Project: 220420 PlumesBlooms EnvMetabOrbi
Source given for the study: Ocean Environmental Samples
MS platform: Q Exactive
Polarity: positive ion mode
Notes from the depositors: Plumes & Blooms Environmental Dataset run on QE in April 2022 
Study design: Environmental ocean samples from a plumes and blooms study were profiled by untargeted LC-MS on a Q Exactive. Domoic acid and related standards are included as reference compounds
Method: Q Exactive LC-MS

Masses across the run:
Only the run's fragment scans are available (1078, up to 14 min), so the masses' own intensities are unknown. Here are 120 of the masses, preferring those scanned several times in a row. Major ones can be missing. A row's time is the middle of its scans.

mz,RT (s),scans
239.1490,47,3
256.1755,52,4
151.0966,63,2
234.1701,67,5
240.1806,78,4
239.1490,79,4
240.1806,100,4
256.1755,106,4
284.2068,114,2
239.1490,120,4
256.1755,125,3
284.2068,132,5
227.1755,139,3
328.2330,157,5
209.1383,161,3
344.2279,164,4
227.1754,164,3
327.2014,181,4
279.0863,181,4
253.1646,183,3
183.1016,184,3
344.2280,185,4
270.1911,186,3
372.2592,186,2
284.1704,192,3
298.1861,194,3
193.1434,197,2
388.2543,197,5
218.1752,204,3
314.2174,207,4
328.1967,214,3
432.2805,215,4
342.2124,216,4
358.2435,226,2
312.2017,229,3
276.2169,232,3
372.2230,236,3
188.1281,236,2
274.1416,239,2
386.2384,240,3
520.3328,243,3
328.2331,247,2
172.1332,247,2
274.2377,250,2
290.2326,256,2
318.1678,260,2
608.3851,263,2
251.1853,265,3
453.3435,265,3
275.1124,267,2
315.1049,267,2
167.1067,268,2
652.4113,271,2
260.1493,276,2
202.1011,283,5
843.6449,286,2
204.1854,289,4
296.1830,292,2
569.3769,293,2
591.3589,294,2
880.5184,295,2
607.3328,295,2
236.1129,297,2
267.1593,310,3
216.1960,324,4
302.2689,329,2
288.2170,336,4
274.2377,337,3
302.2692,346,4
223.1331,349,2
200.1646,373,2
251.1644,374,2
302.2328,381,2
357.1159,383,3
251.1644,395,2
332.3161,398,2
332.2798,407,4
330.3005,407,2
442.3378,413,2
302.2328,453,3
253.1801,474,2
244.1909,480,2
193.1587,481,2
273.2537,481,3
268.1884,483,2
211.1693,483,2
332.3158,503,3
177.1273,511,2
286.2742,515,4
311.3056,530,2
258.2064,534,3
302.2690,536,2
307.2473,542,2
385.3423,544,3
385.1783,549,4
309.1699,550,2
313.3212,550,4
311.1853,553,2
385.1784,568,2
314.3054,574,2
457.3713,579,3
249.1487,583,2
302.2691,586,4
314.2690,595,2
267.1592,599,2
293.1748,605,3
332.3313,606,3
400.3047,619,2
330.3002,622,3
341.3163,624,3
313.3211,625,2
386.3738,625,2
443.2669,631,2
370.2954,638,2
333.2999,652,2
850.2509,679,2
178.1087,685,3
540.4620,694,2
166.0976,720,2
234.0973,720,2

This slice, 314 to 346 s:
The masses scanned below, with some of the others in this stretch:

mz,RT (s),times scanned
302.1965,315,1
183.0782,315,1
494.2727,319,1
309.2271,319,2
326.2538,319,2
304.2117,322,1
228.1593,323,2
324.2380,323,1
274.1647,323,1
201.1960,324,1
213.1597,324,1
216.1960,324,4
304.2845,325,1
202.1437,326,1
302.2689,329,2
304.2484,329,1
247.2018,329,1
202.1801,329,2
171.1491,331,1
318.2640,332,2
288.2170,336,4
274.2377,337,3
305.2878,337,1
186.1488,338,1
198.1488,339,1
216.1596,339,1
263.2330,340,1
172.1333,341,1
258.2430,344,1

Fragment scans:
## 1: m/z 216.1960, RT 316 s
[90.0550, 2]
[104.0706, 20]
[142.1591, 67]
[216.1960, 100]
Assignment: C12H26NO2+; most likely C12H25NO2 as [M+H]+. No structure assigned. Confidence 0.99. Likely class: Carboxylic acids and derivatives.
Assigned peaks:
104.0706: C4H10NO2+ loss of C8H16
142.1591: C9H20N+ loss of C3H6O2
216.1960: C12H26NO2+ (precursor)

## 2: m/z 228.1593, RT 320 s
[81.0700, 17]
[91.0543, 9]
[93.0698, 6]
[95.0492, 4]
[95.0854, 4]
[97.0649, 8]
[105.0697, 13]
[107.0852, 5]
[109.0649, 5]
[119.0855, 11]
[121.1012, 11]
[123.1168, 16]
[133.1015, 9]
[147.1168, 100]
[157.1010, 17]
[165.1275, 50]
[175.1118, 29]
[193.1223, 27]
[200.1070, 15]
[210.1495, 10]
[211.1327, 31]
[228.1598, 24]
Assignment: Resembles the [M+H]+ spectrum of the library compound (NC(CCCCCC(=O)O)CCCCC(=O)O, m/z 246.1700); the precursor differs by -H2O. That gives C12H22NO3+. The scaffold is a hypothesis.
Assigned peaks:
81.0700: C6H9+ loss of C6H13NO3
91.0543: C7H7+
93.0698: C7H9+ loss of C5H13NO3
95.0492: C6H7O+ loss of C6H15NO2
95.0854: C7H11+ loss of C5H11NO3
97.0649: C6H9O+ loss of C6H13NO2
105.0697: C8H9+
107.0852: C8H11+ loss of C4H11NO3
109.0649: C7H9O+ loss of C5H13NO2
119.0855: C9H11+
121.1012: C9H13+ loss of C3H9NO3
123.1168: C9H15+ loss of C3H7NO3
133.1015: C10H13+
147.1168: C11H15+
157.1010: C12H13+
165.1275: C11H17O+ loss of CH5NO2
175.1118: C12H15O+ loss of 2 H2O + NH3
193.1223: C12H17O2+ loss of H2O + NH3
211.1327: C12H19O3+ loss of NH3
228.1598: C12H22NO3+ (precursor)

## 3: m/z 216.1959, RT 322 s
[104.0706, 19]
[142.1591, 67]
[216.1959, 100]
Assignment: C12H26NO2+; most likely C12H25NO2 as [M+H]+. No structure assigned. Confidence 0.99. Likely class: Carboxylic acids and derivatives.
Assigned peaks:
104.0706: C4H10NO2+ loss of C8H16
142.1591: C9H20N+ loss of C3H6O2
216.1959: C12H26NO2+ (precursor)

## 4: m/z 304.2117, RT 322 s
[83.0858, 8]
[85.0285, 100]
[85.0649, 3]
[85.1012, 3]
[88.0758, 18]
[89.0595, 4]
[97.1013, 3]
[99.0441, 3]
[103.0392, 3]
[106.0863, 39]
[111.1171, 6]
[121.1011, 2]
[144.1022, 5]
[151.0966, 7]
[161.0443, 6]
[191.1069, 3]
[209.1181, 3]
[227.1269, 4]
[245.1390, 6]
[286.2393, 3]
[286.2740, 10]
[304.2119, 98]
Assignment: Fragments are those of a acylcarnitine. Mass fits CAR 8:0;O, C15H29NO5, as [M+H]+. The places of the oxygens and of any double bond are not determined.
Assigned peaks:
83.0858: C6H11+
85.0285: C4H5O2+
88.0758: C4H10NO+
106.0863: C4H12NO2+ loss of C11H18O3
111.1171: C8H15+ loss of C7H15NO5
144.1022: C7H14NO2+ loss of C8H16O3
151.0966: C6H15O4+ loss of C9H15NO
161.0443: C6H9O5+ loss of C9H21N
245.1390: C12H21O5+ loss of C3H9N
304.2119: C15H30NO5+ (precursor)

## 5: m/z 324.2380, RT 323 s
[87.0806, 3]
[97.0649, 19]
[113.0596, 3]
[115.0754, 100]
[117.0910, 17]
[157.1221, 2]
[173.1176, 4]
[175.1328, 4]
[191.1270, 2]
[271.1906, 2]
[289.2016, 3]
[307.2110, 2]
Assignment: C15H34NO6+; most likely C15H30O6 as [M+NH4]+. No structure assigned. Confidence 0.99.
Assigned peaks:
97.0649: C6H9O+
115.0754: C6H11O2+
117.0910: C6H13O2+
173.1176: C9H17O3+

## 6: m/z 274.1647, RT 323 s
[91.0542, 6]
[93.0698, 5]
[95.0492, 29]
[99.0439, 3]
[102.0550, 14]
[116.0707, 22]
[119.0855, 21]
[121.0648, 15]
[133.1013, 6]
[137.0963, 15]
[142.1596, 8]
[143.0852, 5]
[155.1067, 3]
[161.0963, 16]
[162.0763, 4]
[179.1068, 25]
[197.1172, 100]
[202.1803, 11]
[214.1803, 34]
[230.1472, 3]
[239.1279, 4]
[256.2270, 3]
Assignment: Composition C13H24NO5+; not identified further. Confidence 1.00.
Assigned peaks:
91.0542: C7H7+
93.0698: C7H9+ loss of C6H15NO5
95.0492: C6H7O+ loss of C7H17NO4
119.0855: C9H11+
121.0648: C8H9O+
133.1013: C10H13+
137.0963: C9H13O+ loss of C4H11NO4
143.0852: C11H11+
161.0963: C11H13O+
162.0763: C6H12NO4+ loss of C7H12O
179.1068: C11H15O2+
197.1172: C11H17O3+ loss of C2H7NO2
202.1803: C11H24NO2+ loss of C2O3

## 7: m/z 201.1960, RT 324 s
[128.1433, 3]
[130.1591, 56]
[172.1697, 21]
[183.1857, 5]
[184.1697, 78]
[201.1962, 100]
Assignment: C11H25N2O+; most likely C11H24N2O as [M+H]+. No structure assigned. Confidence 0.99. Likely class: Carboxylic acids and derivatives.
Assigned peaks:
130.1591: C8H20N+ loss of C3H5NO
172.1697: C10H22NO+ loss of CH3N
183.1857: C11H23N2+ loss of H2O
184.1697: C11H22NO+ loss of NH3
201.1962: C11H25N2O+ (precursor)
Chance of each structure for C11H24N2O [M+H]+:
3-amino-N-octylpropanamide, CCCCCCCCNC(=O)CCN: 0.46
other: 0.54

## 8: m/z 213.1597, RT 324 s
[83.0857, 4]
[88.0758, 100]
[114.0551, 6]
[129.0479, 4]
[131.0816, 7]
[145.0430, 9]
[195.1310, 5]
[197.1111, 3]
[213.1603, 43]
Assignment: C11H21N2O2+; most likely C11H20N2O2 as [M+H]+. No structure assigned. Confidence 0.95. Likely class: Oxazinanes.
Assigned peaks:
88.0758: C4H10NO+ loss of C7H11NO
114.0551: C5H8NO2+ loss of C6H13N
131.0816: C5H11N2O2+ loss of C6H10
213.1603: C11H21N2O2+ (precursor)
Chance of each structure for C11H20N2O2 [M+H]+:
N-cyclohexylmorpholine-4-carboxamide, O=C(NC1CCCCC1)N1CCOCC1: 0.43
other: 0.57

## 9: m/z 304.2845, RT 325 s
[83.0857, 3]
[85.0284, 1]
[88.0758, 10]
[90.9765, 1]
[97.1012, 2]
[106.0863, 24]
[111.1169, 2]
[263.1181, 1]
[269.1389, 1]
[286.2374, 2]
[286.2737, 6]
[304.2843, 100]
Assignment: C17H38NO3+; most likely C17H37NO3 as [M+H]+. No structure assigned. Confidence 0.91. Likely class: Organonitrogen compounds.
Assigned peaks:
83.0857: C6H11+
88.0758: C4H10NO+
97.1012: C7H13+
106.0863: C4H12NO2+ loss of C13H26O
111.1169: C8H15+
286.2737: C17H36NO2+ loss of H2O
304.2843: C17H38NO3+ (precursor)
Chance of each structure for C17H37NO3 [M+H]+:
CCCCCCCCCCCC(O)CN(CCO)CCO (in silico): 0.14
CCCCCCCCCC(O)CCCN(CCO)CCO (in silico): 0.03
other: 0.83

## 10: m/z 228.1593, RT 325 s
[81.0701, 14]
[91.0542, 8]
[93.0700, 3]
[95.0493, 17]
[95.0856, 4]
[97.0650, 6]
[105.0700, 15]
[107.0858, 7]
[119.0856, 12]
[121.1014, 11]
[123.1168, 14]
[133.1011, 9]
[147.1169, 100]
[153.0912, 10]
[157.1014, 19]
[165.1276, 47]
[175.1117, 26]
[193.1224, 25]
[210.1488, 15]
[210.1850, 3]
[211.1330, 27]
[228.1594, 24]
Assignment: Level 3: related to the [M+H]+ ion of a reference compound, NC(CCCCCC(=O)O)CCCCC(=O)O, with -H2O (-18.0106 Da). That gives C12H22NO3+. Likely change: water lost: an anhydro form, or an in-source dehydration ion of the same compound. The scaffold is a hypothesis.
Assigned peaks:
81.0701: C6H9+ loss of C6H13NO3
91.0542: C7H7+
93.0700: C7H9+ loss of C5H13NO3
95.0493: C6H7O+ loss of C6H15NO2
95.0856: C7H11+ loss of C5H11NO3
97.0650: C6H9O+ loss of C6H13NO2
105.0700: C8H9+
107.0858: C8H11+ loss of C4H11NO3
119.0856: C9H11+
121.1014: C9H13+ loss of C3H9NO3
123.1168: C9H15+ loss of C3H7NO3
133.1011: C10H13+
147.1169: C11H15+
157.1014: C12H13+
165.1276: C11H17O+ loss of CH5NO2
175.1117: C12H15O+ loss of 2 H2O + NH3
193.1224: C12H17O2+ loss of H2O + NH3
211.1330: C12H19O3+ loss of NH3
228.1594: C12H22NO3+ (precursor)

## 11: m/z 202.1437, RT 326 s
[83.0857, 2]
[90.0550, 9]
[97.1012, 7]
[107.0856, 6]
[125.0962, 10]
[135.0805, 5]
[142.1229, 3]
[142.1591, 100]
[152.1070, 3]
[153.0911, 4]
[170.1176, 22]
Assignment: Composition C10H20NO3+; not identified further. Confidence 1.00.
Assigned peaks:
90.0550: C3H8NO2+ loss of C7H12O
97.1012: C7H13+ loss of C3H7NO3
107.0856: C8H11+
125.0962: C8H13O+ loss of C2H7NO2
135.0805: C9H11O+
170.1176: C9H16NO2+ loss of CH4O

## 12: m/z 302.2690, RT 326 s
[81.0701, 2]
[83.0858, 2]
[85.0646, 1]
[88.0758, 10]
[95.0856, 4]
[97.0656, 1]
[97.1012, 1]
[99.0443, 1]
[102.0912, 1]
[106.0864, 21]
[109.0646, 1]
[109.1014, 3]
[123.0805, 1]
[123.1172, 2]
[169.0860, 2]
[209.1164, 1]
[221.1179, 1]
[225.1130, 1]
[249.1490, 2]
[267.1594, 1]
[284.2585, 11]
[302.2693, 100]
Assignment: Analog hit: Thr-C13:0 | CCCCCCCCCCCCC(=O)NC(C(=O)O)C(C)O | [M+H]+ | delta -13.9793 | +H2 -O. So [M+H]+ of C17H35NO3. Suggests a carbonyl reduced to CH2. The link is tentative.
Assigned peaks:
81.0701: C6H9+
88.0758: C4H10NO+
95.0856: C7H11+
97.1012: C7H13+
106.0864: C4H12NO2+ loss of C13H24O
109.1014: C8H13+
123.1172: C9H15+
284.2585: C17H34NO2+ loss of H2O
302.2693: C17H36NO3+ (precursor)

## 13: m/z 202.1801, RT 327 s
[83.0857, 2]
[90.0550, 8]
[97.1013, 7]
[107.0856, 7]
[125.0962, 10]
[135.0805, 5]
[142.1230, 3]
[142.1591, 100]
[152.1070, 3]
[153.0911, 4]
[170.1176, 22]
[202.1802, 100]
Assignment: C11H24NO2+; most likely C11H23NO2 as [M+H]+. No structure assigned. Confidence 0.99. Likely class: Carboxylic acids and derivatives.
Assigned peaks:
90.0550: C3H8NO2+ loss of C8H16
97.1013: C7H13+ loss of C4H11NO2
107.0856: C8H11+
125.0962: C8H13O+
142.1591: C9H20N+ loss of C2H4O2
202.1802: C11H24NO2+ (precursor)

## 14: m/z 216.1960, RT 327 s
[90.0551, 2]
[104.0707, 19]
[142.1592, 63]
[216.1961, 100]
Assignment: C12H26NO2+; most likely C12H25NO2 as [M+H]+. No structure assigned. Confidence 0.99. Likely class: Carboxylic acids and derivatives.
Assigned peaks:
104.0707: C4H10NO2+ loss of C8H16
142.1592: C9H20N+ loss of C3H6O2
216.1961: C12H26NO2+ (precursor)

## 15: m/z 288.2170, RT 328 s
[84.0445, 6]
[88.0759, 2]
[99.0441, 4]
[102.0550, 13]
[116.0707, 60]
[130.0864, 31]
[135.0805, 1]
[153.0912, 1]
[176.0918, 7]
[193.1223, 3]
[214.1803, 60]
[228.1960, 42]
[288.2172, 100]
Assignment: Composition C15H30NO4+; not identified further. Confidence 1.00.
Assigned peaks:
84.0445: C4H6NO+
99.0441: C5H7O2+ loss of C10H23NO2
102.0550: C4H8NO2+ loss of C11H22O2
116.0707: C5H10NO2+ loss of C10H20O2
130.0864: C6H12NO2+ loss of C9H18O2
176.0918: C7H14NO4+ loss of C8H16
193.1223: C12H17O2+
214.1803: C12H24NO2+ loss of C3H6O2
228.1960: C13H26NO2+ loss of C2H4O2
288.2172: C15H30NO4+ (precursor)

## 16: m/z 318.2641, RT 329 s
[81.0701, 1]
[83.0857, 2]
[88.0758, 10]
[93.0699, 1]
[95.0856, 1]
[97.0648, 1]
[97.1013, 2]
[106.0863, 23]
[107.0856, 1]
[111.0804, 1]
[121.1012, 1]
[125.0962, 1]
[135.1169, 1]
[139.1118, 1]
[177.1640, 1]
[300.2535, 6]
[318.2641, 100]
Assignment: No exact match. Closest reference: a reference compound, O=C(CCCCCCCCCO)N(CCO)CCO ([M+H]+ 276.2169), shifted by +42.0470 (+C3H6). So [M+H]+ of C17H35NO4. Probably C3H6 more (longer chain); the site is not known. Treat the relationship as a lead only.
Assigned peaks:
81.0701: C6H9+
83.0857: C6H11+
88.0758: C4H10NO+
93.0699: C7H9+
95.0856: C7H11+
97.0648: C6H9O+
97.1013: C7H13+
106.0863: C4H12NO2+
107.0856: C8H11+
111.0804: C7H11O+
121.1012: C9H13+
135.1169: C10H15+
139.1118: C9H15O+
300.2535: C17H34NO3+ loss of H2O
318.2641: C17H36NO4+ (precursor)

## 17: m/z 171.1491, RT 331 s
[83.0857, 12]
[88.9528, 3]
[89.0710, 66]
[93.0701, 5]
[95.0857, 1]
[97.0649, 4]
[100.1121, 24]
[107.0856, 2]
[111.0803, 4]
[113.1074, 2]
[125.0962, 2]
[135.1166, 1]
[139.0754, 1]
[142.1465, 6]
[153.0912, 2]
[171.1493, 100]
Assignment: C9H19N2O+; most likely C9H18N2O as [M+H]+. No structure assigned. Confidence 0.96.
Assigned peaks:
83.0857: C6H11+ loss of C3H8N2O
89.0710: C3H9N2O+ loss of C6H10
93.0701: C7H9+
97.0649: C6H9O+ loss of C3H10N2
100.1121: C6H14N+ loss of C3H5NO
111.0803: C7H11O+ loss of C2H8N2
171.1493: C9H19N2O+ (precursor)

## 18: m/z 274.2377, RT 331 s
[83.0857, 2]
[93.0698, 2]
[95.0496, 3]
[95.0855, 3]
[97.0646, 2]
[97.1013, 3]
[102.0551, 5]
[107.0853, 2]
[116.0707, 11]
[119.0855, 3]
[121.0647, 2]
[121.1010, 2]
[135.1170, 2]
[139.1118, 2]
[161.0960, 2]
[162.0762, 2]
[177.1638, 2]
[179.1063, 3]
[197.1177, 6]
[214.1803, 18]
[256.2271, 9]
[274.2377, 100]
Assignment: C15H32NO3+; most likely C15H31NO3 as [M+H]+. No structure assigned. Confidence 0.80.
Assigned peaks:
83.0857: C6H11+ loss of C9H21NO3
93.0698: C7H9+
95.0496: C6H7O+
95.0855: C7H11+
97.0646: C6H9O+
97.1013: C7H13+ loss of C8H19NO3
102.0551: C4H8NO2+ loss of C11H24O
107.0853: C8H11+
116.0707: C5H10NO2+ loss of C10H22O
119.0855: C9H11+
121.0647: C8H9O+
121.1010: C9H13+
135.1170: C10H15+
139.1118: C9H15O+
177.1638: C13H21+
214.1803: C12H24NO2+ loss of C3H8O
256.2271: C15H30NO2+ loss of H2O
274.2377: C15H32NO3+ (precursor)
Chance of each structure for C15H31NO3 [M+H]+:
CCCCCCCCCCCNC(C(=O)O)C(C)O: 0.09
CCCCCCCCCCC(O)CC(=O)NCCO (in silico): 0.05
other: 0.86

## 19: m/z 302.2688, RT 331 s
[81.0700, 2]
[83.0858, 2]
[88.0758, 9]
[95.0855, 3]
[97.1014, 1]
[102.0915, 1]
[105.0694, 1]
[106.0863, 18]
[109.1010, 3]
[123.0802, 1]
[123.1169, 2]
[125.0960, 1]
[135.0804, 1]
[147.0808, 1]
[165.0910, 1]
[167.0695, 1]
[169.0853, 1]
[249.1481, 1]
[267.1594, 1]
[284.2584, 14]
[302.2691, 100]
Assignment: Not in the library, but it fragments like Thr-C13:0 (CCCCCCCCCCCCC(=O)NC(C(=O)O)C(C)O) offset by -13.9793 = +H2 -O. Ion C17H36NO3+, neutral C17H35NO3. Probably a carbonyl reduced to CH2; the site is not known. The link is tentative.
Assigned peaks:
81.0700: C6H9+
88.0758: C4H10NO+
95.0855: C7H11+
97.1014: C7H13+
106.0863: C4H12NO2+ loss of C13H24O
109.1010: C8H13+
123.1169: C9H15+
135.0804: C9H11O+
284.2584: C17H34NO2+ loss of H2O
302.2691: C17H36NO3+ (precursor)

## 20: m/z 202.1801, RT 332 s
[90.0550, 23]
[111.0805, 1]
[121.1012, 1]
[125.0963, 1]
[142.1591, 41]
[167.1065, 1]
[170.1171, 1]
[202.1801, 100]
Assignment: C11H24NO2+; most likely C11H23NO2 as [M+H]+. No structure assigned. Confidence 0.97. Likely class: Carboxylic acids and derivatives.
Assigned peaks:
90.0550: C3H8NO2+ loss of C8H16
142.1591: C9H20N+ loss of C2H4O2
202.1801: C11H24NO2+ (precursor)

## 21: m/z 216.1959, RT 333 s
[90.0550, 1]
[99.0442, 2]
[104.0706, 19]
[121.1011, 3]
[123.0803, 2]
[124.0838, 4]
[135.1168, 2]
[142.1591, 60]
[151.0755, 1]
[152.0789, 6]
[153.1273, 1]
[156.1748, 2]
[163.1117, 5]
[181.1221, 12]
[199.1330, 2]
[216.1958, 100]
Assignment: C12H26NO2+; most likely C12H25NO2 as [M+H]+. No structure assigned. Confidence 0.94. Likely class: Carboxylic acids and derivatives.
Assigned peaks:
104.0706: C4H10NO2+ loss of C8H16
121.1011: C9H13+
142.1591: C9H20N+ loss of C3H6O2
216.1958: C12H26NO2+ (precursor)

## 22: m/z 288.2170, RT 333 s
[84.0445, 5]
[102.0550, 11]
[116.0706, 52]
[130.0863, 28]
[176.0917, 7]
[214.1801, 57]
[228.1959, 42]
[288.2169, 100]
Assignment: Composition C15H30NO4+; not identified further. Confidence 1.00.
Assigned peaks:
84.0445: C4H6NO+
102.0550: C4H8NO2+ loss of C11H22O2
116.0706: C5H10NO2+ loss of C10H20O2
130.0863: C6H12NO2+ loss of C9H18O2
176.0917: C7H14NO4+ loss of C8H16
214.1801: C12H24NO2+ loss of C3H6O2
228.1959: C13H26NO2+ loss of C2H4O2
288.2169: C15H30NO4+ (precursor)

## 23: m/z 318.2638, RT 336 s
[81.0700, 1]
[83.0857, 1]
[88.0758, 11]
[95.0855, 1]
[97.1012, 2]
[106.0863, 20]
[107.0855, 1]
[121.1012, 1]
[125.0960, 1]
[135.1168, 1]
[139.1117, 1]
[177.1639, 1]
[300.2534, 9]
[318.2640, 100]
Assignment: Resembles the [M+H]+ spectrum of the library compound (O=C(CCCCCCCCCO)N(CCO)CCO, m/z 276.2169); the precursor differs by +C3H6. Formula C17H35NO4, [M+H]+. Suggests C3H6 more (longer chain). Treat the relationship as a lead only.
Assigned peaks:
81.0700: C6H9+
83.0857: C6H11+
88.0758: C4H10NO+
95.0855: C7H11+
97.1012: C7H13+
106.0863: C4H12NO2+
107.0855: C8H11+
121.1012: C9H13+
135.1168: C10H15+
139.1117: C9H15O+
300.2534: C17H34NO3+ loss of H2O
318.2640: C17H36NO4+ (precursor)

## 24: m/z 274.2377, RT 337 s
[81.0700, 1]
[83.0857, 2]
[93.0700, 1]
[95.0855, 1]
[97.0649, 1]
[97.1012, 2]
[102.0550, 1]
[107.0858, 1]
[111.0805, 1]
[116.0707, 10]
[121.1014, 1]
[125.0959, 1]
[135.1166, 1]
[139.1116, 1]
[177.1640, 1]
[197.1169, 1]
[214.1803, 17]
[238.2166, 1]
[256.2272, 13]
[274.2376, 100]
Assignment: C15H32NO3+; most likely C15H31NO3 as [M+H]+. No structure assigned. Confidence 0.83.
Assigned peaks:
81.0700: C6H9+
83.0857: C6H11+ loss of C9H21NO3
93.0700: C7H9+
95.0855: C7H11+
97.0649: C6H9O+
97.1012: C7H13+ loss of C8H19NO3
102.0550: C4H8NO2+ loss of C11H24O
107.0858: C8H11+
116.0707: C5H10NO2+ loss of C10H22O
121.1014: C9H13+
125.0959: C8H13O+
135.1166: C10H15+
139.1116: C9H15O+
177.1640: C13H21+
214.1803: C12H24NO2+ loss of C3H8O
238.2166: C15H28NO+ loss of 2 H2O
256.2272: C15H30NO2+ loss of H2O
274.2376: C15H32NO3+ (precursor)
Chance of each structure for C15H31NO3 [M+H]+:
CCCCCCCCCCCNC(C(=O)O)C(C)O: 0.09
CCCCCCCCCCC(O)CC(=O)NCCO (in silico): 0.05
other: 0.86

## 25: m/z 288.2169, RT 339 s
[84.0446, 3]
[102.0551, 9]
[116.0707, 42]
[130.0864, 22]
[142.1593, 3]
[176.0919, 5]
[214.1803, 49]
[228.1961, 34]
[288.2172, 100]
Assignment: Composition C15H30NO4+; not identified further. Confidence 1.00.
Assigned peaks:
84.0446: C4H6NO+
102.0551: C4H8NO2+ loss of C11H22O2
116.0707: C5H10NO2+ loss of C10H20O2
130.0864: C6H12NO2+ loss of C9H18O2
142.1593: C9H20N+ loss of C6H10O4
176.0919: C7H14NO4+ loss of C8H16
214.1803: C12H24NO2+ loss of C3H6O2
228.1961: C13H26NO2+ loss of C2H4O2
288.2172: C15H30NO4+ (precursor)

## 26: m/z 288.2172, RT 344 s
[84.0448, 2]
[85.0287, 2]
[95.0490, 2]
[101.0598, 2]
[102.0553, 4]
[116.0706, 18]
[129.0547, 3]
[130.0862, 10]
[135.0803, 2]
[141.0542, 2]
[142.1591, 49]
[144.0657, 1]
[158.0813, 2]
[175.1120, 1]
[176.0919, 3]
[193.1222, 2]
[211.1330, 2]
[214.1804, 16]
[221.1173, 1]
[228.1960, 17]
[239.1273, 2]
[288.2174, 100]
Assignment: Composition C15H30NO4+; not identified further. Confidence 0.99.
Assigned peaks:
85.0287: C4H5O2+
102.0553: C4H8NO2+ loss of C11H22O2
116.0706: C5H10NO2+ loss of C10H20O2
129.0547: C6H9O3+ loss of C9H21NO
130.0862: C6H12NO2+ loss of C9H18O2
142.1591: C9H20N+ loss of C6H10O4
158.0813: C7H12NO3+ loss of C8H18O
176.0919: C7H14NO4+ loss of C8H16
193.1222: C12H17O2+
211.1330: C12H19O3+
214.1804: C12H24NO2+ loss of C3H6O2
228.1960: C13H26NO2+ loss of C2H4O2
288.2174: C15H30NO4+ (precursor)

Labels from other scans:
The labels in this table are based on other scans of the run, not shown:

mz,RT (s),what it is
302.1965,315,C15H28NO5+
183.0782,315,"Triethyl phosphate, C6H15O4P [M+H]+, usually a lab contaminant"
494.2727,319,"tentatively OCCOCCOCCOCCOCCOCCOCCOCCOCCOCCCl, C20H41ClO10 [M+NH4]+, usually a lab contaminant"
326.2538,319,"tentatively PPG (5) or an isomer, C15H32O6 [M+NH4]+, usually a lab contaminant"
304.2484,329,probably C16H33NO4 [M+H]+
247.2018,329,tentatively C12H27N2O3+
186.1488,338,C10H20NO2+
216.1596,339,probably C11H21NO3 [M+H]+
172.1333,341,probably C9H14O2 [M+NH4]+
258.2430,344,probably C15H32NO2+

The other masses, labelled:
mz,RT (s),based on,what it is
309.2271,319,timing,"probably [M+H]+ of the molecule that gives 326.2538 (tentatively PPG (5) or an isomer), usually a lab contaminant"
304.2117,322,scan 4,"CAR 8:0;O, C15H29NO5 [M+H]+"
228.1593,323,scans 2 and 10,C12H22NO3+
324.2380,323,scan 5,probably C15H30O6 [M+NH4]+
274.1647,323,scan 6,C13H24NO5+
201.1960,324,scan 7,probably C11H24N2O [M+H]+
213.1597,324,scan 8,probably C11H20N2O2 [M+H]+
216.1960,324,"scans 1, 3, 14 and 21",probably C12H25NO2 [M+H]+
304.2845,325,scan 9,probably C17H37NO3 [M+H]+
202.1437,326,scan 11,C10H20NO3+
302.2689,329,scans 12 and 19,probably C17H35NO3 [M+H]+
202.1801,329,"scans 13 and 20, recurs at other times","probably C11H23NO2 [M+H]+ (perhaps background, or a peak's tail)"
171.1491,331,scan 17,probably C9H18N2O [M+H]+
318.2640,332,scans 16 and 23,probably C17H35NO4 [M+H]+
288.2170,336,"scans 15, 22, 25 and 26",C15H30NO4+
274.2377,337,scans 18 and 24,probably C15H31NO3 [M+H]+
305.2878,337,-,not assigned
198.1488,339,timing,probably [M+H-H2O]+ of the molecule that gives 216.1596 (C11H21NO3)
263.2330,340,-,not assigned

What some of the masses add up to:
- At 319 s, 2 masses probably come from one molecule, tentatively PPG (5) or an isomer (C15H32O6), usually a lab contaminant: 326.2538 [M+NH4]+ and 309.2271 [M+H]+.
- At 339 s, 2 masses probably come from one molecule, C11H21NO3: 216.1596 [M+H]+ and 198.1488 [M+H-H2O]+.